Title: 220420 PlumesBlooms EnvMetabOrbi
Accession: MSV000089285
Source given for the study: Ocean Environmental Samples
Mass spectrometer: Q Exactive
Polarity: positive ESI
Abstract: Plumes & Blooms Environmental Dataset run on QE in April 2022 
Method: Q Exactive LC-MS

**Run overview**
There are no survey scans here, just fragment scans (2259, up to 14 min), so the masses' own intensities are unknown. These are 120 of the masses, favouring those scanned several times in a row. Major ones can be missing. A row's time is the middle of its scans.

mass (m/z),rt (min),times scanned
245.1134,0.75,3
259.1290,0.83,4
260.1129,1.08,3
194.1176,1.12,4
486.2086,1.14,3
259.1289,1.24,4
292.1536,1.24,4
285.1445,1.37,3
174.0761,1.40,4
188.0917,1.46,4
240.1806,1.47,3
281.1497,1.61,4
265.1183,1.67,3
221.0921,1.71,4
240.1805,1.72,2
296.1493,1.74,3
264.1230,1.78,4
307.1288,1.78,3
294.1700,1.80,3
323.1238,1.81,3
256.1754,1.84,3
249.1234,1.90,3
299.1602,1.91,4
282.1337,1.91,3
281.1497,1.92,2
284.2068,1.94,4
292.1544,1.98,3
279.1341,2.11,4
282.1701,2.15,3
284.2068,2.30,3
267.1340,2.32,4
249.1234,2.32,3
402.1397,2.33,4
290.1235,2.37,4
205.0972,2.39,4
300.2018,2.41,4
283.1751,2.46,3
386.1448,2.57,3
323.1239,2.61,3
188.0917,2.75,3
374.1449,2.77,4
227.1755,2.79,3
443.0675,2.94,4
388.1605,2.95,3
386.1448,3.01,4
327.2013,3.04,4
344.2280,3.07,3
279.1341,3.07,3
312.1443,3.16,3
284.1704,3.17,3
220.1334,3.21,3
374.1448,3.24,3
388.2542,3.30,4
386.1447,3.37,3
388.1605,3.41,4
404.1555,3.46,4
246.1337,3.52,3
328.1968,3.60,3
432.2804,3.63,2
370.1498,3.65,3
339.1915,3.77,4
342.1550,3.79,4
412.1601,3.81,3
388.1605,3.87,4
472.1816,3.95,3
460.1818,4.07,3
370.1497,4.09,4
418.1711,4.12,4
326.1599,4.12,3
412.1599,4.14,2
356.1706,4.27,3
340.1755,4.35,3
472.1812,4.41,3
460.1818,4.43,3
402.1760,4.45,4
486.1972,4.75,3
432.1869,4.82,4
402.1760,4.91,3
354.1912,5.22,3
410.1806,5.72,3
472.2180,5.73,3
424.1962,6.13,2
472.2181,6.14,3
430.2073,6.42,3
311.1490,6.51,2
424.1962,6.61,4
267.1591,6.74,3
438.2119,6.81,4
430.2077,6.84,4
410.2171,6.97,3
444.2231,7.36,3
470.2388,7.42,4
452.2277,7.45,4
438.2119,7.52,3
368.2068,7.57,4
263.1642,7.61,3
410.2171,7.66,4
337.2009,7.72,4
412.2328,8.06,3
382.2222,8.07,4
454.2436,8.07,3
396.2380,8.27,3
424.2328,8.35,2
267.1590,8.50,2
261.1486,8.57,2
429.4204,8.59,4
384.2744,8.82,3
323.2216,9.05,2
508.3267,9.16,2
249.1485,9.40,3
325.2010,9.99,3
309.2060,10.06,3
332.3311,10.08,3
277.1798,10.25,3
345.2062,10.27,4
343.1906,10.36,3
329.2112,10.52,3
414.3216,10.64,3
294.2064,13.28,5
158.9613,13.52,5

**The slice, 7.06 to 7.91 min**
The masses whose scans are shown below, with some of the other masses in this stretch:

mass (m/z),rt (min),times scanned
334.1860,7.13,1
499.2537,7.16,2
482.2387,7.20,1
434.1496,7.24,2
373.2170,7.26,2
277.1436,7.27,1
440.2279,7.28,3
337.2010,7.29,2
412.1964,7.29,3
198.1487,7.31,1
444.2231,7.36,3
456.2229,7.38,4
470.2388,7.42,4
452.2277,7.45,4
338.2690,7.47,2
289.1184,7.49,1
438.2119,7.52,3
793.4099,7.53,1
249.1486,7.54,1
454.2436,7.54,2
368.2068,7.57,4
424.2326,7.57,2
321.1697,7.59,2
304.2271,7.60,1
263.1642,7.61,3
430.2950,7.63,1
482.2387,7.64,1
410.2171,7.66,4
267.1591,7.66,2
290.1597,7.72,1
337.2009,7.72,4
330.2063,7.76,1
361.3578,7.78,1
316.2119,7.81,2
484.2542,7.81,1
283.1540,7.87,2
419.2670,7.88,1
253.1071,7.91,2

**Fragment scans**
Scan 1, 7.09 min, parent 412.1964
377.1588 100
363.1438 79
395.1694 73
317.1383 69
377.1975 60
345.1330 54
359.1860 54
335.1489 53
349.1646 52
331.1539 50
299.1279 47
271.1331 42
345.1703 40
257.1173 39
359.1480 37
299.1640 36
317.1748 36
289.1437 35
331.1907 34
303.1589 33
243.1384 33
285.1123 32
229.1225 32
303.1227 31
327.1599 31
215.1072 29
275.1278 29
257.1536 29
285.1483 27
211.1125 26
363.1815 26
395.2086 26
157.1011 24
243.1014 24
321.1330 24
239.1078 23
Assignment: C20H30NO8+; most likely C20H26O8 as [M+NH4]+. No structure assigned.
Annotated peaks:
  395.1694 C20H27O8+
  377.1588 C20H25O7+
  363.1438 C19H23O7+
  359.1480 C20H23O6+
  349.1646 C19H25O6+
  345.1330 C19H21O6+
  335.1489 C18H23O6+
  331.1539 C19H23O5+
  321.1330 C17H21O6+
  317.1748 C19H25O4+
  317.1383 C18H21O5+
  303.1589 C18H23O4+
  303.1227 C17H19O5+
  299.1640 C19H23O3+
  299.1279 C18H19O4+
  289.1437 C17H21O4+
  285.1483 C18H21O3+
  285.1123 C17H17O4+
  275.1278 C16H19O4+
  271.1331 C17H19O3+
  257.1536 C17H21O2+
  243.1384 C16H19O2+
  229.1225 C15H17O2+
  215.1072 C14H15O2+
  211.1125 C15H15O+
  157.1011 C12H13+

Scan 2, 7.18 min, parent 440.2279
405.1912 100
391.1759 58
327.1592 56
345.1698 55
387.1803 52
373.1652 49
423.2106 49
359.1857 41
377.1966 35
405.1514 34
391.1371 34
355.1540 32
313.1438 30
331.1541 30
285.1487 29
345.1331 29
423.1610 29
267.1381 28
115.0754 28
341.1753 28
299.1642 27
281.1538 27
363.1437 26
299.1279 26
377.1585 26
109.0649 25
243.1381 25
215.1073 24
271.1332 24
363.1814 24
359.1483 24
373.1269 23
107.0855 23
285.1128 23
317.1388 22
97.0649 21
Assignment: C22H34NO8+; most likely C22H30O8 as [M+NH4]+. No structure assigned.
Annotated peaks:
  405.1912 C22H29O7+
  391.1759 C21H27O7+
  387.1803 C22H27O6+
  377.1966 C21H29O6+
  373.1652 C21H25O6+
  363.1814 C20H27O6+
  363.1437 C19H23O7+
  359.1857 C21H27O5+
  359.1483 C20H23O6+
  355.1540 C21H23O5+
  345.1698 C20H25O5+
  345.1331 C19H21O6+
  341.1753 C21H25O4+
  331.1541 C19H23O5+
  327.1592 C20H23O4+
  313.1438 C19H21O4+
  299.1642 C19H23O3+
  281.1538 C19H21O2+
  243.1381 C16H19O2+
  215.1073 C14H15O2+
  115.0754 C6H11O2+
  109.0649 C7H9O+
  107.0855 C8H11+
  97.0649 C6H9O+

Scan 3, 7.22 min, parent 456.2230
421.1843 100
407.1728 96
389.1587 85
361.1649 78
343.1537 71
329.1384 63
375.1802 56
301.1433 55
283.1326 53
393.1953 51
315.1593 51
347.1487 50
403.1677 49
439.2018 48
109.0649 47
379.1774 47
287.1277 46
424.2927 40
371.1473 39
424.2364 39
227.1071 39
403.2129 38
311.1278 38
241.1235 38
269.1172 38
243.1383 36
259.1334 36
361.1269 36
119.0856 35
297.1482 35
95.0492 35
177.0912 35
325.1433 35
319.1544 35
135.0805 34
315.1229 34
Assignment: C22H34NO9+; most likely C22H30O9 as [M+NH4]+. No structure assigned.
Annotated peaks:
  389.1587 C21H25O7+
  375.1802 C21H27O6+
  361.1649 C20H25O6+
  347.1487 C19H23O6+
  343.1537 C20H23O5+
  329.1384 C19H21O5+
  325.1433 C20H21O4+
  319.1544 C18H23O5+
  315.1593 C19H23O4+
  311.1278 C19H19O4+
  297.1482 C19H21O3+
  259.1334 C16H19O3+
  243.1383 C16H19O2+
  227.1071 C15H15O2+
  177.0912 C11H13O2+
  135.0805 C9H11O+
  119.0856 C9H11+
  109.0649 C7H9O+
  95.0492 C6H7O+

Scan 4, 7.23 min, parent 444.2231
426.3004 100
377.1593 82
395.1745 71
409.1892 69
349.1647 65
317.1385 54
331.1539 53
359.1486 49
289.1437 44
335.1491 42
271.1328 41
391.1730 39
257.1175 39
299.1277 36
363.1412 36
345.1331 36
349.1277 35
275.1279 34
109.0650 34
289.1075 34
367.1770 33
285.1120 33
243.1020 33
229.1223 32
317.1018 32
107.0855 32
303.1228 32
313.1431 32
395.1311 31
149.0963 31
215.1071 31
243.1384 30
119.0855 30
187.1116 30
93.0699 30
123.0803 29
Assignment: C21H34NO9+; most likely C21H30O9 as [M+NH4]+. No structure assigned.
Annotated peaks:
  377.1593 C20H25O7+
  359.1486 C20H23O6+
  349.1647 C19H25O6+
  349.1277 C18H21O7+
  345.1331 C19H21O6+
  335.1491 C18H23O6+
  331.1539 C19H23O5+
  317.1385 C18H21O5+
  313.1431 C19H21O4+
  299.1277 C18H19O4+
  243.1384 C16H19O2+
  243.1020 C15H15O3+
  229.1223 C15H17O2+
  215.1071 C14H15O2+
  187.1116 C13H15O+
  149.0963 C10H13O+
  123.0803 C8H11O+
  119.0855 C9H11+
  109.0650 C7H9O+
  107.0855 C8H11+
  93.0699 C7H9+

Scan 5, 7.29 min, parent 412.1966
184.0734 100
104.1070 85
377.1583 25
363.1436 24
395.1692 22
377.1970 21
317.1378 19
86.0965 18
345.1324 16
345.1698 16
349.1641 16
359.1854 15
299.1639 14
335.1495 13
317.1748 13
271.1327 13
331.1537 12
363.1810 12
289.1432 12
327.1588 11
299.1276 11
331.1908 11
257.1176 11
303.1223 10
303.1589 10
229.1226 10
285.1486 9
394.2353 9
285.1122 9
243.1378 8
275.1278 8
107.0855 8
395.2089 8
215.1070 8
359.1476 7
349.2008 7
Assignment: Precursor loses NH3 to 395.1692. Candidate ion formulas, none certain: C20H30NO8+ 0.89. Assuming C20H30NO8+: fragments: 395.1692 C20H27O8+, 363.1436 C19H23O7+, 349.1641 C19H25O6+, 345.1324 C19H21O6+, 335.1495 C18H23O6+, 331.1537 C19H23O5+, 317.1748 C19H25O4+, 317.1378 C18H21O5+, 303.1589 C18H23O4+, 303.1223 C17H19O5+, 299.1639 C19H23O3+, 299.1276 C18H19O4+, 289.1432 C17H21O4+, 285.1486 C18H21O3+, 285.1122 C17H17O4+, 275.1278 C16H19O4+, 271.1327 C17H19O3+, 243.1378 C16H19O2+, 229.1226 C15H17O2+, 215.1070 C14H15O2+, 107.0855 C8H11+.

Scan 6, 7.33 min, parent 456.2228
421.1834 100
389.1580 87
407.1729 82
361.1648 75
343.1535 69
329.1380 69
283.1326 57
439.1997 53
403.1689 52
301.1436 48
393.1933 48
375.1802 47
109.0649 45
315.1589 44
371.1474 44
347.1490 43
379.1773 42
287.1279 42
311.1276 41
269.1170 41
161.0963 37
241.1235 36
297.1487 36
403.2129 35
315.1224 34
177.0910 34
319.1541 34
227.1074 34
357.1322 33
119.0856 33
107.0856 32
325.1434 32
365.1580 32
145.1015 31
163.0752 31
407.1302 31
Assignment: C22H34NO9+; most likely C22H30O9 as [M+NH4]+. No structure assigned.
Annotated peaks:
  375.1802 C21H27O6+
  361.1648 C20H25O6+
  347.1490 C19H23O6+
  343.1535 C20H23O5+
  329.1380 C19H21O5+
  325.1434 C20H21O4+
  319.1541 C18H23O5+
  315.1589 C19H23O4+
  311.1276 C19H19O4+
  297.1487 C19H21O3+
  227.1074 C15H15O2+
  177.0910 C11H13O2+
  163.0752 C10H11O2+
  161.0963 C11H13O+
  145.1015 C11H13+
  119.0856 C9H11+
  109.0649 C7H9O+
  107.0856 C8H11+

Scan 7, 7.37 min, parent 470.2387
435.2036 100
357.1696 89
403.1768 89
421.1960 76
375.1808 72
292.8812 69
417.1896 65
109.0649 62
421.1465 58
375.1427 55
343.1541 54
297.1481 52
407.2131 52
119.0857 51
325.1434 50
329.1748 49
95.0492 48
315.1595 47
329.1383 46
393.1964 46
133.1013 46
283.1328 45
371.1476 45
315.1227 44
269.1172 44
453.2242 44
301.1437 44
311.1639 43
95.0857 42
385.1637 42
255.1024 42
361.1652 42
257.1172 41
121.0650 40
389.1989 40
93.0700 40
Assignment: C23H36NO9+; most likely C23H32O9 as [M+NH4]+. No structure assigned.

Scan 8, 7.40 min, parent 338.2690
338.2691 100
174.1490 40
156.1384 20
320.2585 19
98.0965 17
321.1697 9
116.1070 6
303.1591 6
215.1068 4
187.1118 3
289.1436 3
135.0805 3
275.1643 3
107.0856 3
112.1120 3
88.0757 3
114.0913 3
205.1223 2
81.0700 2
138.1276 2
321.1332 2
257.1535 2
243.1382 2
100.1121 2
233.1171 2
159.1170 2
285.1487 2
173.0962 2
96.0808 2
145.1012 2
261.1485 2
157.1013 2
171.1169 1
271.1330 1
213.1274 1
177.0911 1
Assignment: C20H36NO3+; most likely C20H35NO3 as [M+H]+. No structure assigned.
Annotated peaks:
  338.2691 C20H36NO3+ precursor
  320.2585 C20H34NO2+
  174.1490 C9H20NO2+
  173.0962 C12H13O+
  159.1170 C12H15+
  156.1384 C9H18NO+
  138.1276 C9H16N+
  135.0805 C9H11O+
  116.1070 C6H14NO+
  114.0913 C6H12NO+
  112.1120 C7H14N+
  107.0856 C8H11+
  100.1121 C6H14N+
  98.0965 C6H12N+
  96.0808 C6H10N+
  88.0757 C4H10NO+
  81.0700 C6H9+

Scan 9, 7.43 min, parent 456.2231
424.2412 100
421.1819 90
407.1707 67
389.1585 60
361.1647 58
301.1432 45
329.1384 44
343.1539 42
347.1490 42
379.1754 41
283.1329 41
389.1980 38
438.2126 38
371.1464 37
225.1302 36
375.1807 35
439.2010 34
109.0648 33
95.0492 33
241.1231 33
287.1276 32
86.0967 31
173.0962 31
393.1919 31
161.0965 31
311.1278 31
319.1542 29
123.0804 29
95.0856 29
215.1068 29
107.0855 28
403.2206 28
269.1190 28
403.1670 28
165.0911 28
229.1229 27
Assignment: The ion is C22H34NO9+.
Annotated peaks:
  438.2126 C22H32NO8+
  407.1707 C21H27O8+
  403.2206 C19H33NO8+•
  393.1919 C21H29O7+
  389.1585 C21H25O7+
  379.1754 C20H27O7+
  375.1807 C21H27O6+
  361.1647 C20H25O6+
  347.1490 C19H23O6+
  343.1539 C20H23O5+
  329.1384 C19H21O5+
  319.1542 C18H23O5+
  311.1278 C19H19O4+
  241.1231 C16H17O2+
  229.1229 C15H17O2+
  215.1068 C14H15O2+
  173.0962 C12H13O+
  165.0911 C10H13O2+
  161.0965 C11H13O+
  123.0804 C8H11O+
  109.0648 C7H9O+
  107.0855 C8H11+
  95.0856 C7H11+
  95.0492 C6H7O+

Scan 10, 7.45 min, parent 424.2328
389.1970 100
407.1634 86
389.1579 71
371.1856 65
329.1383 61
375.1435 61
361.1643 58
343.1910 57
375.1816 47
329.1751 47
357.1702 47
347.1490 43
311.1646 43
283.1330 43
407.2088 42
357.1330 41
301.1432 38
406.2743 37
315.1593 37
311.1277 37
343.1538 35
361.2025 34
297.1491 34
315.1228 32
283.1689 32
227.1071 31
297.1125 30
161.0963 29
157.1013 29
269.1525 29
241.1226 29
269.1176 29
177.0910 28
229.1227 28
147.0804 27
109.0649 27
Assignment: C22H34NO7+; most likely C22H30O7 as [M+NH4]+. No structure assigned.
Annotated peaks:
  389.1970 C22H29O6+
  371.1856 C22H27O5+
  361.1643 C20H25O6+
  357.1702 C21H25O5+
  347.1490 C19H23O6+
  343.1910 C21H27O4+
  343.1538 C20H23O5+
  329.1751 C20H25O4+
  329.1383 C19H21O5+
  315.1593 C19H23O4+
  311.1646 C20H23O3+
  311.1277 C19H19O4+
  297.1491 C19H21O3+
  283.1689 C19H23O2+
  229.1227 C15H17O2+
  227.1071 C15H15O2+
  177.0910 C11H13O2+
  161.0963 C11H13O+
  157.1013 C12H13+
  147.0804 C10H11O+
  109.0649 C7H9O+

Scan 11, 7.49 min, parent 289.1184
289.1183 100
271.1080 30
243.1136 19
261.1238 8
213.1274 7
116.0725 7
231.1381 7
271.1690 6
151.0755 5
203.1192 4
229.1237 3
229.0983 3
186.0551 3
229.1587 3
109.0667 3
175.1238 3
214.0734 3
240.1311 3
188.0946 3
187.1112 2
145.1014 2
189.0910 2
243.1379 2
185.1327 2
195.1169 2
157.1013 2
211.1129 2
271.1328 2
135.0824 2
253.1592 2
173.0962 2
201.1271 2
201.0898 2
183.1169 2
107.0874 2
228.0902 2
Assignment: C15H17N2O4+; most likely C15H16N2O4 as [M+H]+. No structure assigned.
Annotated peaks:
  289.1183 C15H17N2O4+ precursor
  271.1080 C15H15N2O3+
  261.1238 C14H17N2O3+
  243.1136 C14H15N2O2+
  201.1271 C14H17O+
  189.0910 C12H13O2+
  187.1112 C13H15O+
  186.0551 C11H8NO2+
  185.1327 C14H17+
  183.1169 C14H15+
  175.1238 C11H15N2+
  173.0962 C12H13O+
  157.1013 C12H13+
  151.0755 C9H11O2+
  145.1014 C11H13+

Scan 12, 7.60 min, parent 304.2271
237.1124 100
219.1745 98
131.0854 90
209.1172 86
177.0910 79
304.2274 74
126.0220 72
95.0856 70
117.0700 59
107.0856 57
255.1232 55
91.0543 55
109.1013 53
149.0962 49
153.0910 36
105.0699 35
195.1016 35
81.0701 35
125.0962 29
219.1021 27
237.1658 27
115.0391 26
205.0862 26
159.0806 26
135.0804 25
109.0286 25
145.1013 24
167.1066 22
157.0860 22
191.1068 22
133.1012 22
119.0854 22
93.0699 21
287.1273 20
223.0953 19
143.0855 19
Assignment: Tentative composition C19H30NO2+.
Annotated peaks:
  304.2274 C19H30NO2+ precursor
  219.1745 C15H23O+
  191.1068 C12H15O2+
  177.0910 C11H13O2+
  167.1066 C10H15O2+
  159.0806 C11H11O+
  153.0910 C9H13O2+
  149.0962 C10H13O+
  145.1013 C11H13+
  143.0855 C11H11+
  135.0804 C9H11O+
  133.1012 C10H13+
  131.0854 C10H11+
  125.0962 C8H13O+
  119.0854 C9H11+
  117.0700 C9H9+
  109.1013 C8H13+
  109.0286 C6H5O2+
  107.0856 C8H11+
  105.0699 C8H9+
  95.0856 C7H11+
  93.0699 C7H9+
  91.0543 C7H7+
  81.0701 C6H9+

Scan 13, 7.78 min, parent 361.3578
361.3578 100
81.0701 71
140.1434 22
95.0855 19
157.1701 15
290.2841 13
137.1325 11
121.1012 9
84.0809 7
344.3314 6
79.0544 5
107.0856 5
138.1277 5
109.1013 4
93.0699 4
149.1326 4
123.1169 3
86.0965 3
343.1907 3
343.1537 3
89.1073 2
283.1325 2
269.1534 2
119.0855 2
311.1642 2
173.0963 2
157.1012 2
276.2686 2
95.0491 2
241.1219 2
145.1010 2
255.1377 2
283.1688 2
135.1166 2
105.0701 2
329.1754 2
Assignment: C24H45N2+; most likely C24H44N2 as [M+H]+. No structure assigned.
Ranked candidates for C24H44N2 [M+H]+:
  CC(C)=CCCC(C)=CCCC(C)=CCN(CC=C(C)C)CCCCN (in silico) 0.21
  none of these 0.79
Annotated peaks:
  361.3578 C24H45N2+ precursor
  344.3314 C24H42N+
  290.2841 C20H36N+
  157.1701 C9H21N2+
  149.1326 C11H17+
  140.1434 C9H18N+
  138.1277 C9H16N+
  137.1325 C10H17+
  123.1169 C9H15+
  121.1012 C9H13+
  109.1013 C8H13+
  107.0856 C8H11+
  95.0855 C7H11+
  93.0699 C7H9+
  86.0965 C5H12N+
  84.0809 C5H10N+
  81.0701 C6H9+
  79.0544 C6H7+

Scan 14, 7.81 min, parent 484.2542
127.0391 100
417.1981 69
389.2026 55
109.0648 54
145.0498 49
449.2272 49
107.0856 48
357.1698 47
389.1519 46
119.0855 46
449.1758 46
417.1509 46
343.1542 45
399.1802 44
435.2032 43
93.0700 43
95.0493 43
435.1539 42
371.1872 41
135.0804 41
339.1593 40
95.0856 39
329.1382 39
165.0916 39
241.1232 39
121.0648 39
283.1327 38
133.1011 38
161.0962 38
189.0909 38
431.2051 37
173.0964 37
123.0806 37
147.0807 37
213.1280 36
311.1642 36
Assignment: C24H38NO9+; most likely C24H34O9 as [M+NH4]+. No structure assigned.
Annotated peaks:
  399.1802 C23H27O6+
  357.1698 C21H25O5+
  339.1593 C21H23O4+
  241.1232 C16H17O2+
  213.1280 C15H17O+
  189.0909 C12H13O2+
  173.0964 C12H13O+
  165.0916 C10H13O2+
  161.0962 C11H13O+
  147.0807 C10H11O+
  145.0498 C6H9O4+
  135.0804 C9H11O+
  133.1011 C10H13+
  127.0391 C6H7O3+
  123.0806 C8H11O+
  121.0648 C8H9O+
  119.0855 C9H11+
  109.0648 C7H9O+
  107.0856 C8H11+
  95.0856 C7H11+
  95.0493 C6H7O+
  93.0700 C7H9+

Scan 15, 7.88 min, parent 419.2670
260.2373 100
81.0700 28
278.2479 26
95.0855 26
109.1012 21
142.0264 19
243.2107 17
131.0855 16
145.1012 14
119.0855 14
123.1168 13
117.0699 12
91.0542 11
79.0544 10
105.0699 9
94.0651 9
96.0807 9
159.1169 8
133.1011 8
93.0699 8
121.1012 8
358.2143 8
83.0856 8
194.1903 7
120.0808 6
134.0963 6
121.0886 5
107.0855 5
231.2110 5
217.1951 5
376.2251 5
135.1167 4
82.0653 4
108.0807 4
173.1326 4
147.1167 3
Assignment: C20H40N2O5P+; most likely C20H39N2O5P as [M+H]+. No structure assigned. Likely class: Organic phosphoric acids and derivatives.
Ranked candidates for C20H39N2O5P [M+H]+:
  CCCCCCCC=CC=CCCC=CC(O)C(N)COP(=O)(O)OCCN (in silico) 0.18
  none of these 0.82
Annotated peaks:
  376.2251 C18H35NO5P+
  358.2143 C18H33NO4P+
  278.2479 C18H32NO+
  260.2373 C18H30N+
  243.2107 C18H27+
  231.2110 C17H27+
  217.1951 C16H25+
  194.1903 C13H24N+
  159.1169 C12H15+
  145.1012 C11H13+
  142.0264 C2H9NO4P+
  135.1167 C10H15+
  134.0963 C9H12N+
  133.1011 C10H13+
  131.0855 C10H11+
  123.1168 C9H15+
  121.1012 C9H13+
  120.0808 C8H10N+
  119.0855 C9H11+
  117.0699 C9H9+
  109.1012 C8H13+
  107.0855 C8H11+
  105.0699 C8H9+
  96.0807 C6H10N+
  95.0855 C7H11+
  94.0651 C6H8N+
  93.0699 C7H9+
  91.0542 C7H7+
  83.0856 C6H11+
  81.0700 C6H9+
  79.0544 C6H7+

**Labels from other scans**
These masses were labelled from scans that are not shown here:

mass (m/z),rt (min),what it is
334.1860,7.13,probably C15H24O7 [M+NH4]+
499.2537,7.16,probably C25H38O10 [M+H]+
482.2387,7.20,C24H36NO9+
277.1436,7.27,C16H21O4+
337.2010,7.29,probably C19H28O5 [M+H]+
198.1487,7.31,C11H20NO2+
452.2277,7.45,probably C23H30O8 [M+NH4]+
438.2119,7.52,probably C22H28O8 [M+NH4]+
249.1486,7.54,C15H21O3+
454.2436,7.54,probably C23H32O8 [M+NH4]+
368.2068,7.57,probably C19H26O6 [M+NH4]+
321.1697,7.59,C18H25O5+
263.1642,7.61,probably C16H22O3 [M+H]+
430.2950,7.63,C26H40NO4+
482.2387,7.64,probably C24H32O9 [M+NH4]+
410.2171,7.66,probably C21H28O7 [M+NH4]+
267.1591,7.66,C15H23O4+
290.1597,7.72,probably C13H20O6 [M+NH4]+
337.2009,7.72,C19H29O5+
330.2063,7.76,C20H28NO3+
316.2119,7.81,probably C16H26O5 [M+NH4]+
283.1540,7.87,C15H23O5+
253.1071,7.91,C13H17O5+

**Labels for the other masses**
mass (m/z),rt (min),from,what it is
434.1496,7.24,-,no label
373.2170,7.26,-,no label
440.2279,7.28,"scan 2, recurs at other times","probably C22H30O8 [M+NH4]+ (perhaps background, or a peak's tail)"
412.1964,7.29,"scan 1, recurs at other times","probably C20H26O8 [M+NH4]+ (perhaps background, or a peak's tail)"
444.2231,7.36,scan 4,probably C21H30O9 [M+NH4]+
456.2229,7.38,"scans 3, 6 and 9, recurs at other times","probably C22H30O9 [M+NH4]+ (perhaps background, or a peak's tail)"
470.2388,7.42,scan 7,probably C23H32O9 [M+NH4]+
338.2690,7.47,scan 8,probably C20H35NO3 [M+H]+
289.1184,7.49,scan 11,probably C15H16N2O4 [M+H]+
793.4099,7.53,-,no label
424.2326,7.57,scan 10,probably C22H30O7 [M+NH4]+
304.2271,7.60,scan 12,tentatively C19H30NO2+
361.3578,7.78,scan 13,probably C24H44N2 [M+H]+
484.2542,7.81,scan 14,probably C24H34O9 [M+NH4]+
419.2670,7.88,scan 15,probably C20H39N2O5P [M+H]+